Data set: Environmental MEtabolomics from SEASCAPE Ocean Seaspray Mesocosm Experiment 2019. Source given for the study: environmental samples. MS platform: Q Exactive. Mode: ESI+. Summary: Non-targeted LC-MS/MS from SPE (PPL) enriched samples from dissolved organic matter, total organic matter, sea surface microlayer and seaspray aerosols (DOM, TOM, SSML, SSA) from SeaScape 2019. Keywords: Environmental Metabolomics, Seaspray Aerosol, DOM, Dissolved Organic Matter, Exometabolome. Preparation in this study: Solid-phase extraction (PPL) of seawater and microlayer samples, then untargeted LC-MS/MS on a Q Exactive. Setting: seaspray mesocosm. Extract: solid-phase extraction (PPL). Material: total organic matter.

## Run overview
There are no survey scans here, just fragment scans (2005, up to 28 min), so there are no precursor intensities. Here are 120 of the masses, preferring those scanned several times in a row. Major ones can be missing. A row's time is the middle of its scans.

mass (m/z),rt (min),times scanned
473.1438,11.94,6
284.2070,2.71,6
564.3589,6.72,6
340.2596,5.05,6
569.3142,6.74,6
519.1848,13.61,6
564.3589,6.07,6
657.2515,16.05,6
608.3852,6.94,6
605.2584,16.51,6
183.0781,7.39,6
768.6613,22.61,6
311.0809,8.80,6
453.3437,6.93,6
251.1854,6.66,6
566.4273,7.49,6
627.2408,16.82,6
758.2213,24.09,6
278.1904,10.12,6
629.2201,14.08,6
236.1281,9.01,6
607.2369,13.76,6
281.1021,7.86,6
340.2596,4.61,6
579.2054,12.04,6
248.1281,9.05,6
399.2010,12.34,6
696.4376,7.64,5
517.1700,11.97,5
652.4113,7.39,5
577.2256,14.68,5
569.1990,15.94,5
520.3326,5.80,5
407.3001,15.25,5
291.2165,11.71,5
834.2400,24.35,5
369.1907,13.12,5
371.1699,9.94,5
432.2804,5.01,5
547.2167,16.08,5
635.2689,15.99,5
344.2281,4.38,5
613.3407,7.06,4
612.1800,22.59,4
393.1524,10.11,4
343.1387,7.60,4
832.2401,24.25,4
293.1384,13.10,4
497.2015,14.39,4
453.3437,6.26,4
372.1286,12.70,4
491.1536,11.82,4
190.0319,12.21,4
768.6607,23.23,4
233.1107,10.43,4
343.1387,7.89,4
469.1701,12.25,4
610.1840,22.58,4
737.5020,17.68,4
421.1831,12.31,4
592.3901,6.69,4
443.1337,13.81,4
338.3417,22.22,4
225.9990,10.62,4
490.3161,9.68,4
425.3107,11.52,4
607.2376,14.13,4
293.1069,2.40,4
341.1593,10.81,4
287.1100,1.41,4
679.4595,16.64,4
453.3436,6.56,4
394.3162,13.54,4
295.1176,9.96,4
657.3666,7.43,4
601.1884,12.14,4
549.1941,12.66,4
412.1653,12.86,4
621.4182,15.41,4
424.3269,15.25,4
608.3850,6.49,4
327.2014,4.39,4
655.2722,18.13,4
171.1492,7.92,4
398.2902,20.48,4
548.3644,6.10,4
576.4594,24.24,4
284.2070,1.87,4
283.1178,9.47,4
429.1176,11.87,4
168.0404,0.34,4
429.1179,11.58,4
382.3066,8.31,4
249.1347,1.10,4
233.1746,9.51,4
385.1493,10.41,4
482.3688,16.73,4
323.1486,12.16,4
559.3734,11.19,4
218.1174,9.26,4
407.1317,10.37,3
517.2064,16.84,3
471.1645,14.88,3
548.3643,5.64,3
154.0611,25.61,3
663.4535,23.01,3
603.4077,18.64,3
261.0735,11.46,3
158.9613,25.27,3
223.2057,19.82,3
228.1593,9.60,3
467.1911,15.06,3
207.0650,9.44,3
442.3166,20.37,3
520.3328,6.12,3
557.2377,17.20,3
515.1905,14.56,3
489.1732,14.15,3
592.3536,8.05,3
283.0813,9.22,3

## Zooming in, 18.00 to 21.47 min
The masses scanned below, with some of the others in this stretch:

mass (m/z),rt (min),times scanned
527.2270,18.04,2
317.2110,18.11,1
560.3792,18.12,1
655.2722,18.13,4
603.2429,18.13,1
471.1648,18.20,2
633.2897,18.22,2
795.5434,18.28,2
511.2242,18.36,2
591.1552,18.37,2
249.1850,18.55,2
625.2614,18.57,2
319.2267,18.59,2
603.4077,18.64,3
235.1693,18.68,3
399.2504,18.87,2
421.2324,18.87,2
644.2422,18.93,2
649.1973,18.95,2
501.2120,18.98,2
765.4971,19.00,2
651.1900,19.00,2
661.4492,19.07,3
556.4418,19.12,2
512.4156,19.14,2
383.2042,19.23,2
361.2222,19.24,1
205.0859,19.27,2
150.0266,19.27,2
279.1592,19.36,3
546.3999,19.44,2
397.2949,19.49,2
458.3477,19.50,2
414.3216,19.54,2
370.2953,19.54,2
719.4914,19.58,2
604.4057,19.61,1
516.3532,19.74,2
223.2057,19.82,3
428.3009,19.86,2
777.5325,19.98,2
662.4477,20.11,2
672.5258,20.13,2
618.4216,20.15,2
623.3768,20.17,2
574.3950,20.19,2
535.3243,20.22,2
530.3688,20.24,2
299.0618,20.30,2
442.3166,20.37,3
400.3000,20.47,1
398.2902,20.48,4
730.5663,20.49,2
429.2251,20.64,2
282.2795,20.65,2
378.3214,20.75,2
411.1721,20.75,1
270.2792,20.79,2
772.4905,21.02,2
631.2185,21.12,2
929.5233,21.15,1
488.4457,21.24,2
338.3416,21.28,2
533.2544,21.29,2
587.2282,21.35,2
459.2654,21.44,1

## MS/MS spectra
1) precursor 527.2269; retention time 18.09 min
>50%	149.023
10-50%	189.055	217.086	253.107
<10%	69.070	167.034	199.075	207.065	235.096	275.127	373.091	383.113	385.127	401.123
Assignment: Best ion formula, uncertain: C29H35O9+.
Peaks: 401.123: C21H21O8+; 383.113: C21H19O7+; 253.107: C13H17O5+; 235.096: C13H15O4+; 217.086: C13H13O3+; 207.065: C11H11O4+; 189.055: C11H9O3+; 149.023: C8H5O3+; 69.070: C5H9+

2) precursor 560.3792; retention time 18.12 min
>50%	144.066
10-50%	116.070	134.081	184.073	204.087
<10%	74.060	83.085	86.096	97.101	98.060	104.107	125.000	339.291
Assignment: Fragments with one fitting formula: 144.066 C6H10NO3+, 134.081 C5H12NO3+, 116.070 C5H10NO2+, 74.060 C3H8NO+.

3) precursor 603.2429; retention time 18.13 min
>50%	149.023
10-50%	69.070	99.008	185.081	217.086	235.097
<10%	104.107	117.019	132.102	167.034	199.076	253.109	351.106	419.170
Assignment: Fragments with one fitting formula: 104.107 C5H14NO+, 99.008 C4H3O3+, 69.070 C5H9+.

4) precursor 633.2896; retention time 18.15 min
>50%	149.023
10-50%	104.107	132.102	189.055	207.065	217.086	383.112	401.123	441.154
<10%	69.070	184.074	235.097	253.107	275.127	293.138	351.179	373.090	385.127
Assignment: Best ion formula, uncertain: C33H45O12+.
Peaks: 441.154: C24H25O8+; 401.123: C21H21O8+; 385.127: C21H21O7+; 383.112: C21H19O7+; 293.138: C16H21O5+; 275.127: C16H19O4+; 253.107: C13H17O5+; 235.097: C13H15O4+; 217.086: C13H13O3+; 207.065: C11H11O4+; 189.055: C11H9O3+; 149.023: C8H5O3+; 69.070: C5H9+

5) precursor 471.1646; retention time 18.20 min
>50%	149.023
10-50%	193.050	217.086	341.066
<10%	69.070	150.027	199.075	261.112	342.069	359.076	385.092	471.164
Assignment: Best ion formula, uncertain: C25H27O9+. May be an in-source fragment.
Peaks: 471.164: precursor; 385.092: C20H17O8+ (C5H10O lost); 359.076: C18H15O8+; 341.066: C18H13O7+; 261.112: C15H17O4+; 217.086: C13H13O3+; 199.075: C13H11O2+; 193.050: C10H9O4+; 149.023: C8H5O3+; 69.070: C5H9+

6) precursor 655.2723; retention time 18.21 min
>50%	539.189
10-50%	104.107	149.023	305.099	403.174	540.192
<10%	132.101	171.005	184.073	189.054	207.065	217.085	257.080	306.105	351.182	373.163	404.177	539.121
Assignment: Likely formula C33H44O12 ([M+Na]+, ion C33H44NaO12+). This scan alone may not settle the call.
Peaks: 539.189: C27H32NaO10+; 403.174: C22H27O7+; 373.163: C19H26NaO6+; 305.099: C14H18NaO6+; 217.085: C13H13O3+; 207.065: C11H11O4+; 149.023: C8H5O3+

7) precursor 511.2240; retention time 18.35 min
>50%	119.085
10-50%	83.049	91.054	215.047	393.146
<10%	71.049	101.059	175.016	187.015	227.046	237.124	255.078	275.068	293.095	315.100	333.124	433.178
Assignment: Best ion formula, uncertain: C29H36O6P+.
Peaks: 433.178: C23H30O6P+ (C6H6 lost); 393.146: C20H26O6P+; 333.124: C18H22O4P+; 315.100: C14H20O6P+; 275.068: C11H16O6P+; 215.047: C9H12O4P+; 175.016: C6H8O4P+; 119.085: C9H11+; 101.059: C5H9O2+; 91.054: C7H7+; 83.049: C5H7O+
Structure candidates for C29H35O6P [M+H]+, most likely first: CC(C)(c1ccccc1)c1ccc(OP2(=O)OCC(CO)(CO)CO2)c(C(C)(C)c2ccccc2)c1 (in silico), p=0.10; none of these, p=0.90

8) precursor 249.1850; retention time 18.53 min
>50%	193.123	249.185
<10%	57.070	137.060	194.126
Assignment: [M+H]+ of C16H24O2, probably 3',5'-Bis(tert-butyl)-4'-hydroxyacetophenone, CC(=O)c1cc(C(C)(C)C)c(O)c(C(C)(C)C)c1.
Peaks: 249.185: precursor; 193.123: C12H17O2+ (*c1cc(C(C)=O)cc(C(C)(C)C)c1O); 137.060: C8H9O2+
Structure candidates for C16H24O2 [M+H]+, most likely first: 3',5'-Bis(tert-butyl)-4'-hydroxyacetophenone, CC(=O)c1cc(C(C)(C)C)c(O)c(C(C)(C)C)c1, p=0.75; 1-(3,5-ditert-butyl-2-hydroxyphenyl)ethanone, CC(=O)c1cc(C(C)(C)C)cc(C(C)(C)C)c1O, p=0.03; 7-tert-butyl-2,2,8-trimethyl-3,4-dihydrochromen-6-ol, Cc1c2c(cc(O)c1C(C)(C)C)CCC(C)(C)O2, p=0.03; none of these, p=0.19

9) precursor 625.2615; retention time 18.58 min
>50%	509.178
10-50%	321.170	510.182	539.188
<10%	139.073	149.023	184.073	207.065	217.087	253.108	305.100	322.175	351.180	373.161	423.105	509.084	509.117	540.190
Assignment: Likely formula C32H42O11 ([M+Na]+, ion C32H42NaO11+).
Peaks: 539.188: C27H32NaO10+ (C5H10O lost); 509.178: C26H30NaO9+; 423.105: C21H20NaO8+; 373.161: C19H26NaO6+; 351.180: C19H27O6+; 321.170: C18H25O5+; 305.100: C14H18NaO6+; 253.108: C13H17O5+; 217.087: C13H13O3+; 149.023: C8H5O3+; 139.073: C6H12NaO2+

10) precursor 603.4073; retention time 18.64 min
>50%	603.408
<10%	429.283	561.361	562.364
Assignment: Likely formula C30H60O10 ([M+Na]+, ion C30H60NaO10+). Class: Organooxygen compounds. This ion alone may not settle the call.
Peaks: 603.408: precursor; 561.361: C27H54NaO10+ (C3H6 lost); 429.283: C21H42NaO7+

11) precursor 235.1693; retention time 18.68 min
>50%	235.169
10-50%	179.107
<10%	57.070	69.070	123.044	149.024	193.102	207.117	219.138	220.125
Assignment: [M+H]+ of C15H22O2, probably 3,5-Ditert-butyl-4-hydroxybenzaldehyde, CC(C)(C)c1cc(C=O)cc(C(C)(C)C)c1O.
Peaks: 235.169: precursor; 179.107: C11H15O2+ (*c1cc(C=O)cc(C(C)(C)C)c1O); 57.070: C4H9+ (*C(C)(C)C)
Structure candidates for C15H22O2 [M+H]+, most likely first: 3,5-Ditert-butyl-4-hydroxybenzaldehyde, CC(C)(C)c1cc(C=O)cc(C(C)(C)C)c1O, p=0.87; 3,5-Di-tert-butylsalicylaldehyde, CC(C)(C)c1cc(C=O)c(O)c(C(C)(C)C)c1, p=0.05; none of these, p=0.08

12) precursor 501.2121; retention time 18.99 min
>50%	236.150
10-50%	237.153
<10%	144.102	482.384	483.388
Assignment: Best ion formula, uncertain: C27H33O9+. This scan alone may not settle the call. Some main peaks are unassigned, so the spectrum may be mixed.

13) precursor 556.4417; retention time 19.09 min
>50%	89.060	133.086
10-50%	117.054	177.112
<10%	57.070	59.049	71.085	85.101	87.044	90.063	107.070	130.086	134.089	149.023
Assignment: Tentatively Octaethylene glycol monododecyl ether, CCCCCCCCCCCCOCCOCCOCCOCCOCCOCCOCCOCCO or a related isomer (C28H58O9, [M+NH4]+). Class: Organooxygen compounds.
Peaks: 177.112: C8H17O4+; 149.023: C8H5O3+; 133.086: C6H13O3+; 117.054: C5H9O3+; 107.070: C4H11O3+; 89.060: C4H9O2+; 87.044: C4H7O2+; 85.101: C6H13+

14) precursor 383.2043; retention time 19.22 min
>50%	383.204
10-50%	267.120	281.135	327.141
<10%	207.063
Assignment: [M+Na]+ of C18H32O7, probably Tributyl citrate, CCCCOC(=O)CC(O)(CC(=O)OCCCC)C(=O)OCCCC.
Peaks: 383.204: precursor; 327.141: C14H24NaO7+ (C4H8 lost); 281.135: C13H22NaO5+; 267.120: C12H20NaO5+; 207.063: C9H12NaO4+
Structure candidates for C18H32O7 [M+Na]+, most likely first: Tributyl citrate, CCCCOC(=O)CC(O)(CC(=O)OCCCC)C(=O)OCCCC, p=0.88; tris(2-methylpropyl) 2-hydroxypropane-1,2,3-tricarboxylate, CC(C)COC(=O)CC(O)(CC(=O)OCC(C)C)C(=O)OCC(C)C, p=0.06; none of these, p=0.06

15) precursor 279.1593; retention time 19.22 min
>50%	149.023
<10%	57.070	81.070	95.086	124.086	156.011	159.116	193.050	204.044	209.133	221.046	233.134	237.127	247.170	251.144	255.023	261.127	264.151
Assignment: Likely formula C16H22O4 ([M+H]+, ion C16H23O4+). Class: Benzene and substituted derivatives.
Peaks: 193.050: C10H9O4+ (C6H14 lost); 149.023: C8H5O3+
Structure candidates for C16H22O4 [M+H]+, most likely first: Dibutyl phthalate, CCCCOC(=O)c1ccccc1C(=O)OCCCC, p=0.10; Diisobutyl phthalate, CC(C)COC(=O)c1ccccc1C(=O)OCC(C)C, p=0.10; Octyl hydrogen phthalate, CCCCCCCCOC(=O)c1ccccc1C(=O)O, p=0.08; none of these, p=0.72

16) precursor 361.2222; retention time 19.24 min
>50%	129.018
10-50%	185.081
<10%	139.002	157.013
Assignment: Comes out with scan 14, and together they fit one molecule, C18H32O7, as [M+Na]+ there and [M+H]+ here. [M+H]+ of C18H32O7, probably Tributyl citrate, CCCCOC(=O)CC(O)(CC(=O)OCCCC)C(=O)OCCCC.
Peaks: 185.081: C9H13O4+; 157.013: C6H5O5+; 129.018: C5H5O4+
Structure candidates for C18H32O7 [M+H]+, most likely first: Tributyl citrate, CCCCOC(=O)CC(O)(CC(=O)OCCCC)C(=O)OCCCC, p=0.82; tris(2-methylpropyl) 2-hydroxypropane-1,2,3-tricarboxylate, CC(C)COC(=O)CC(O)(CC(=O)OCC(C)C)C(=O)OCC(C)C, p=0.05; none of these, p=0.13

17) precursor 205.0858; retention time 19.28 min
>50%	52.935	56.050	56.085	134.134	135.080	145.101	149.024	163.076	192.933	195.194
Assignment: Best ion formula, uncertain: C12H13O3+.

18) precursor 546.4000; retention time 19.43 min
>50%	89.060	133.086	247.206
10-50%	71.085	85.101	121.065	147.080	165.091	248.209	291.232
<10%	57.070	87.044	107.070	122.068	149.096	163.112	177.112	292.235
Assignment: Tentatively CCCCCCCCCc1ccc(OCCOCCOCCOCCOCCOCCOCCO)cc1 or a related isomer (C29H52O8, [M+NH4]+). Class: Benzene and substituted derivatives.
Peaks: 291.232: C19H31O2+; 247.206: C17H27O+; 165.091: C10H13O2+; 163.112: C11H15O+; 149.096: C10H13O+; 147.080: C10H11O+; 121.065: C8H9O+; 107.070: C4H11O3+; 87.044: C4H7O2+; 85.101: C6H13+; 71.085: C5H11+; 57.070: C4H9+
Structure candidates for C29H52O8 [M+NH4]+, most likely first: CCCCCCCCCc1ccc(OCCOCCOCCOCCOCCOCCOCCO)cc1, p=0.22; CCCCCCC(C)(C)c1ccc(OCCOCCOCCOCCOCCOCCOCCO)cc1, p=0.18; none of these, p=0.60

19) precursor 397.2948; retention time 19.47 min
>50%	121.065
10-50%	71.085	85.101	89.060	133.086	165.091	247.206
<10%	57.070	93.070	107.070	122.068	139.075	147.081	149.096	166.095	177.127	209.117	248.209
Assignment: Likely formula C23H40O5 ([M+H]+, ion C23H41O5+).
Peaks: 247.206: C17H27O+; 165.091: C10H13O2+; 149.096: C10H13O+; 147.081: C10H11O+; 139.075: C8H11O2+; 121.065: C8H9O+; 93.070: C7H9+; 85.101: C6H13+; 71.085: C5H11+; 57.070: C4H9+
Structure candidates for C23H40O5 [M+H]+, most likely first: CCCCCCC(C)(C)c1ccc(OCCOCCOCCOCCO)cc1, p=0.17; nonoxynol 4, CCCCCCCCCc1ccc(OCCOCCOCCOCCO)cc1, p=0.15; none of these, p=0.68

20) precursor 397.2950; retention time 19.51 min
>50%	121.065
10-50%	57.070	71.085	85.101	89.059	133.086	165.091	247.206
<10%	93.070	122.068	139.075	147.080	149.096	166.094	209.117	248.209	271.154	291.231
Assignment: Likely formula C23H40O5 ([M+H]+, ion C23H41O5+).
Peaks: 247.206: C17H27O+; 165.091: C10H13O2+; 149.096: C10H13O+; 147.080: C10H11O+; 121.065: C8H9O+; 93.070: C7H9+; 85.101: C6H13+; 71.085: C5H11+; 57.070: C4H9+
Structure candidates for C23H40O5 [M+H]+, most likely first: CCCCCCC(C)(C)c1ccc(OCCOCCOCCOCCO)cc1, p=0.17; nonoxynol 4, CCCCCCCCCc1ccc(OCCOCCOCCOCCO)cc1, p=0.15; none of these, p=0.68

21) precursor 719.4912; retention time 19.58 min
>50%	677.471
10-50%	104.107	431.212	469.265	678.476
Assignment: Best ion formula, uncertain: C36H72NaO12+. This ion alone may not settle the call.

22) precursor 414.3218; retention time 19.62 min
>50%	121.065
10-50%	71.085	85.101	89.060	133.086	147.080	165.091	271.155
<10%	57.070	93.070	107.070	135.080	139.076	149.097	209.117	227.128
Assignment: Elutes with scan 19, and the two masses fit one molecule, C23H40O5, as [M+H]+ there and [M+NH4]+ here. Tentatively nonoxynol 4, CCCCCCCCCc1ccc(OCCOCCOCCOCCO)cc1 or a related isomer (C23H40O5, [M+NH4]+).
Peaks: 271.155: C14H23O5+; 209.117: C12H17O3+; 165.091: C10H13O2+; 149.097: C10H13O+; 147.080: C10H11O+; 139.076: C8H11O2+; 121.065: C8H9O+; 107.070: C4H11O3+; 93.070: C7H9+; 85.101: C6H13+; 71.085: C5H11+; 57.070: C4H9+

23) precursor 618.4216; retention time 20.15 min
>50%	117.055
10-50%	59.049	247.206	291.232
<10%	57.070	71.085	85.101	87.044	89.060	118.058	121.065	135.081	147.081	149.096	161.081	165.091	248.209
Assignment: Tentatively CCCCCCCCCc1ccc(OCCOCCOCCOCCOCCOCCOCCOCC(=O)OC)cc1 or a related isomer (C32H56O10, [M+NH4]+).
Peaks: 291.232: C19H31O2+; 247.206: C17H27O+; 165.091: C10H13O2+; 161.081: C7H13O4+; 147.081: C10H11O+; 121.065: C8H9O+; 117.055: C5H9O3+; 87.044: C4H7O2+; 85.101: C6H13+; 71.085: C5H11+; 59.049: C3H7O+
Structure candidates for C32H56O10 [M+NH4]+, most likely first: CCCCCCCCCc1ccc(OCCOCCOCCOCCOCCOCCOCCOCC(=O)OC)cc1, p=0.35; CCCCCCCCCc1ccc(OCCOCCOCCOCCOCCOCCOCCOCCC(=O)O)cc1, p=0.07; none of these, p=0.58

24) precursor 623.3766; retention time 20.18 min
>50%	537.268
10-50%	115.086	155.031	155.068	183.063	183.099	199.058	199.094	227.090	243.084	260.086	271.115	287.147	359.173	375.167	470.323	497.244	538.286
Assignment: Elutes with scan 23, and the two masses fit one molecule, C32H56O10, as [M+NH4]+ there and [M+Na]+ here. Tentatively CCCCCCCCCc1ccc(OCCOCCOCCOCCOCCOCCOCCOCC(=O)OC)cc1 or a related isomer (C32H56O10, [M+Na]+). This ion alone may not settle the call.
Peaks: 537.268: C26H42NaO10+ (C6H14 lost); 470.323: C26H46O7+•; 287.147: C12H24NaO6+; 271.115: C11H20NaO6+; 243.084: C9H16NaO6+; 227.090: C9H16NaO5+; 199.094: C8H16NaO4+; 199.058: C7H12NaO5+; 183.099: C8H16NaO3+; 183.063: C7H12NaO4+; 155.068: C6H12NaO3+; 155.031: C5H8NaO4+

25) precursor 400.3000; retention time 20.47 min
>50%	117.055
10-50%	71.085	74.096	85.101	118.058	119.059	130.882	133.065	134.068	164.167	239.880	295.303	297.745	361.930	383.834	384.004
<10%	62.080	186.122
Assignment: Fragments with one fitting formula: 117.055 C5H9O3+, 85.101 C6H13+, 74.096 C4H12N+, 71.085 C5H11+.

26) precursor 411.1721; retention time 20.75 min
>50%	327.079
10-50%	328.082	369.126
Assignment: Likely formula C24H27O4P ([M+H]+, ion C24H28O4P+). Class: Organic phosphoric acids and derivatives.
Peaks: 369.126: C21H22O4P+ (C3H6 lost); 327.079: C18H16O4P+ (C6H12 lost)
Structure candidates for C24H27O4P [M+H]+, most likely first: Bis(2-isopropylphenyl) phenyl phosphate, CC(C)c1ccccc1OP(=O)(Oc1ccccc1)Oc1ccccc1C(C)C, p=0.18; none of these, p=0.82

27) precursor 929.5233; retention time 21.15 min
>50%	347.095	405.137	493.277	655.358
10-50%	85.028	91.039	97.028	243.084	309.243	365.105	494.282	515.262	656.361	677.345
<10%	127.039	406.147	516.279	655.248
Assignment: Fragments with one fitting formula: 127.039 C6H7O3+, 97.028 C5H5O2+, 91.039 C3H7O3+, 85.028 C4H5O2+.

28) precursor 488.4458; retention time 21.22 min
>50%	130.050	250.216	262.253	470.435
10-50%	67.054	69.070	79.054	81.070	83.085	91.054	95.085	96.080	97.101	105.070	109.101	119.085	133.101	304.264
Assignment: Likely the lipid Cer 32:3;O2 (C32H59NO3, [M+H-H2O]+).
Peaks: 470.435: C32H56NO+ (H2O lost); 304.264: C20H34NO+; 262.253: C18H32N+; 250.216: C16H28NO+; 133.101: C10H13+; 119.085: C9H11+; 109.101: C8H13+; 105.070: C8H9+; 97.101: C7H13+; 96.080: C6H10N+; 95.085: C7H11+; 91.054: C7H7+; 83.085: C6H11+; 81.070: C6H9+; 79.054: C6H7+; 69.070: C5H9+; 67.054: C5H7+

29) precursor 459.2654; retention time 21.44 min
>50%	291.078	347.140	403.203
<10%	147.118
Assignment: Best ion formula, uncertain: C27H40O4P+.
Peaks: 403.203: C23H32O4P+ (C4H8 lost); 347.140: C19H24O4P+; 291.078: C15H16O4P+

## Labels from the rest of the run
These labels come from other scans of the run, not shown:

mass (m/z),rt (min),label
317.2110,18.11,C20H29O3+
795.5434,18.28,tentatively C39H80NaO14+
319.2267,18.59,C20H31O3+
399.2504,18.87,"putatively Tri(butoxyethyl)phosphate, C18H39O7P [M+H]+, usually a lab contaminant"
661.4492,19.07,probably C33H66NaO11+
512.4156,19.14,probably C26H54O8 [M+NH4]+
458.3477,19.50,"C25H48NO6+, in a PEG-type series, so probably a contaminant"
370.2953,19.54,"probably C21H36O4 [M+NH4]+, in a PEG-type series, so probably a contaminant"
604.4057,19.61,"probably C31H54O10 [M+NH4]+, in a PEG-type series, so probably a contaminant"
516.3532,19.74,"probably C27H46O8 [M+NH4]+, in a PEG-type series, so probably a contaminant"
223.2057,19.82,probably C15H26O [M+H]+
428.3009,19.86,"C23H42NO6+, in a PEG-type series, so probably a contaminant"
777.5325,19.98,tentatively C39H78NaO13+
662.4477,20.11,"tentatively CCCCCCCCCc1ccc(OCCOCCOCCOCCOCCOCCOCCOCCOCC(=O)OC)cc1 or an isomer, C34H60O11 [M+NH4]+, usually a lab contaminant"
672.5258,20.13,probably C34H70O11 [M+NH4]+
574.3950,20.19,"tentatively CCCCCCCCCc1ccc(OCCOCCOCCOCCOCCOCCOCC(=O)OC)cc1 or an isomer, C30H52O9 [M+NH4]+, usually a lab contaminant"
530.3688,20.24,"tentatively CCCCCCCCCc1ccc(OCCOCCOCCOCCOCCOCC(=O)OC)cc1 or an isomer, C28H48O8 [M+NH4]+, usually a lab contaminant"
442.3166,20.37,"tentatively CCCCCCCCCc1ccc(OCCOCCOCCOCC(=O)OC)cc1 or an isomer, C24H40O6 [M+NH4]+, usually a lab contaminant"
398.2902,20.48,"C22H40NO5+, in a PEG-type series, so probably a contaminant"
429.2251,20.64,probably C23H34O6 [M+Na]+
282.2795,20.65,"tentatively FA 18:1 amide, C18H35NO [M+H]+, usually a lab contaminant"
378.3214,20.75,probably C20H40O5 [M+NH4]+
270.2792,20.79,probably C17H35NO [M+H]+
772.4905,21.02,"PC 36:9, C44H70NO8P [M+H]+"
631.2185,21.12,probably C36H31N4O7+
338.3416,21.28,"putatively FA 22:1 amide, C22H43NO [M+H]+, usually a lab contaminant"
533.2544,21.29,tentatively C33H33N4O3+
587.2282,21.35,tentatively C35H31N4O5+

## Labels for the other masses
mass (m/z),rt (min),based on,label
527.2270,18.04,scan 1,tentatively C29H35O9+
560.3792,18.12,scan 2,not assigned
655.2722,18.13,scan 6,probably C33H44O12 [M+Na]+
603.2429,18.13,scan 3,not assigned
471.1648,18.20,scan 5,tentatively C25H27O9+
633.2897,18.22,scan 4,tentatively C33H45O12+
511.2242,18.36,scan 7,tentatively C29H36O6P+
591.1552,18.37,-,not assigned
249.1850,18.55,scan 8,"likely 3',5'-Bis(tert-butyl)-4'-hydroxyacetophenone, C16H24O2 [M+H]+, usually a lab contaminant"
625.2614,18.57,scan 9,probably C32H42O11 [M+Na]+
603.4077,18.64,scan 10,probably C30H60O10 [M+Na]+
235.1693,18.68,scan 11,"likely 3,5-Ditert-butyl-4-hydroxybenzaldehyde, C15H22O2 [M+H]+, usually a lab contaminant"
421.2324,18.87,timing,"probably [M+Na]+ of the molecule that gives 399.2504 (putatively Tri(butoxyethyl)phosphate), usually a lab contaminant"
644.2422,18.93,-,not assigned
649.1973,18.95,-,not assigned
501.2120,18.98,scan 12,tentatively C27H33O9+ (the spectrum may be mixed)
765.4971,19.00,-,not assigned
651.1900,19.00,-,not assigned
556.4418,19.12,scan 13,"tentatively Octaethylene glycol monododecyl ether or an isomer, C28H58O9 [M+NH4]+, usually a lab contaminant"
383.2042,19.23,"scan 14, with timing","probably [M+Na]+ of the molecule that gives 361.2222 (likely Tributyl citrate), usually a lab contaminant"
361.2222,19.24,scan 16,"likely Tributyl citrate, C18H32O7 [M+H]+, usually a lab contaminant"
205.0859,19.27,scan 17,tentatively C12H13O3+
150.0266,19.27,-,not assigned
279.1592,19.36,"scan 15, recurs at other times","probably C16H22O4 [M+H]+ (perhaps background, or a peak's tail)"
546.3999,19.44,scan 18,"tentatively CCCCCCCCCc1ccc(OCCOCCOCCOCCOCCOCCOCCO)cc1 or an isomer, C29H52O8 [M+NH4]+, usually a lab contaminant"
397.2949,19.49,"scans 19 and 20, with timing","probably [M+H]+ of the molecule that gives 414.3216 (tentatively nonoxynol 4 or an isomer), usually a lab contaminant"
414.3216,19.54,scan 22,"tentatively nonoxynol 4 or an isomer, C23H40O5 [M+NH4]+, usually a lab contaminant"
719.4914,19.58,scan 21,tentatively C36H72NaO12+
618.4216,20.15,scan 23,"tentatively CCCCCCCCCc1ccc(OCCOCCOCCOCCOCCOCCOCCOCC(=O)OC)cc1 or an isomer, C32H56O10 [M+NH4]+, usually a lab contaminant"
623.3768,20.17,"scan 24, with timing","probably [M+Na]+ of the molecule that gives 618.4216 (C32H56O10), usually a lab contaminant"
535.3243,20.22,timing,"probably [M+Na]+ of the molecule that gives 530.3688 (tentatively CCCCCCCCCc1ccc(OCCOCCOCCOCCOCCOCC(=O)OC)cc1 or an isomer), usually a lab contaminant"
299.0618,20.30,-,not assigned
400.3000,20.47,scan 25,not assigned
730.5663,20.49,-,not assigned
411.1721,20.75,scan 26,probably C24H27O4P [M+H]+
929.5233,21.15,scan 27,not assigned
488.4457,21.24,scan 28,"likely Cer 32:3;O2, C32H59NO3 [M+H-H2O]+"
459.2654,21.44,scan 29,tentatively C27H40O4P+

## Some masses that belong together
- At 18.87 min, 2 masses probably come from one molecule, putatively Tri(butoxyethyl)phosphate (C18H39O7P), usually a lab contaminant: 399.2504 [M+H]+ and 421.2324 [M+Na]+.
- At 19.24 min, 2 masses probably come from one molecule, likely Tributyl citrate (C18H32O7), usually a lab contaminant: 361.2222 [M+H]+ and 383.2042 [M+Na]+.
- At 19.54 min, 2 masses probably come from one molecule, tentatively nonoxynol 4 or an isomer (C23H40O5), usually a lab contaminant: 414.3216 [M+NH4]+ and 397.2949 [M+H]+.
- At 20.15 min, 2 masses probably come from one molecule, tentatively CCCCCCCCCc1ccc(OCCOCCOCCOCCOCCOCCOCCOCC(=O)OC)cc1 or an isomer (C32H56O10), usually a lab contaminant: 618.4216 [M+NH4]+ and 623.3768 [M+Na]+.
- At 20.24 min, 2 masses probably come from one molecule, tentatively CCCCCCCCCc1ccc(OCCOCCOCCOCCOCCOCC(=O)OC)cc1 or an isomer (C28H48O8), usually a lab contaminant: 530.3688 [M+NH4]+ and 535.3243 [M+Na]+.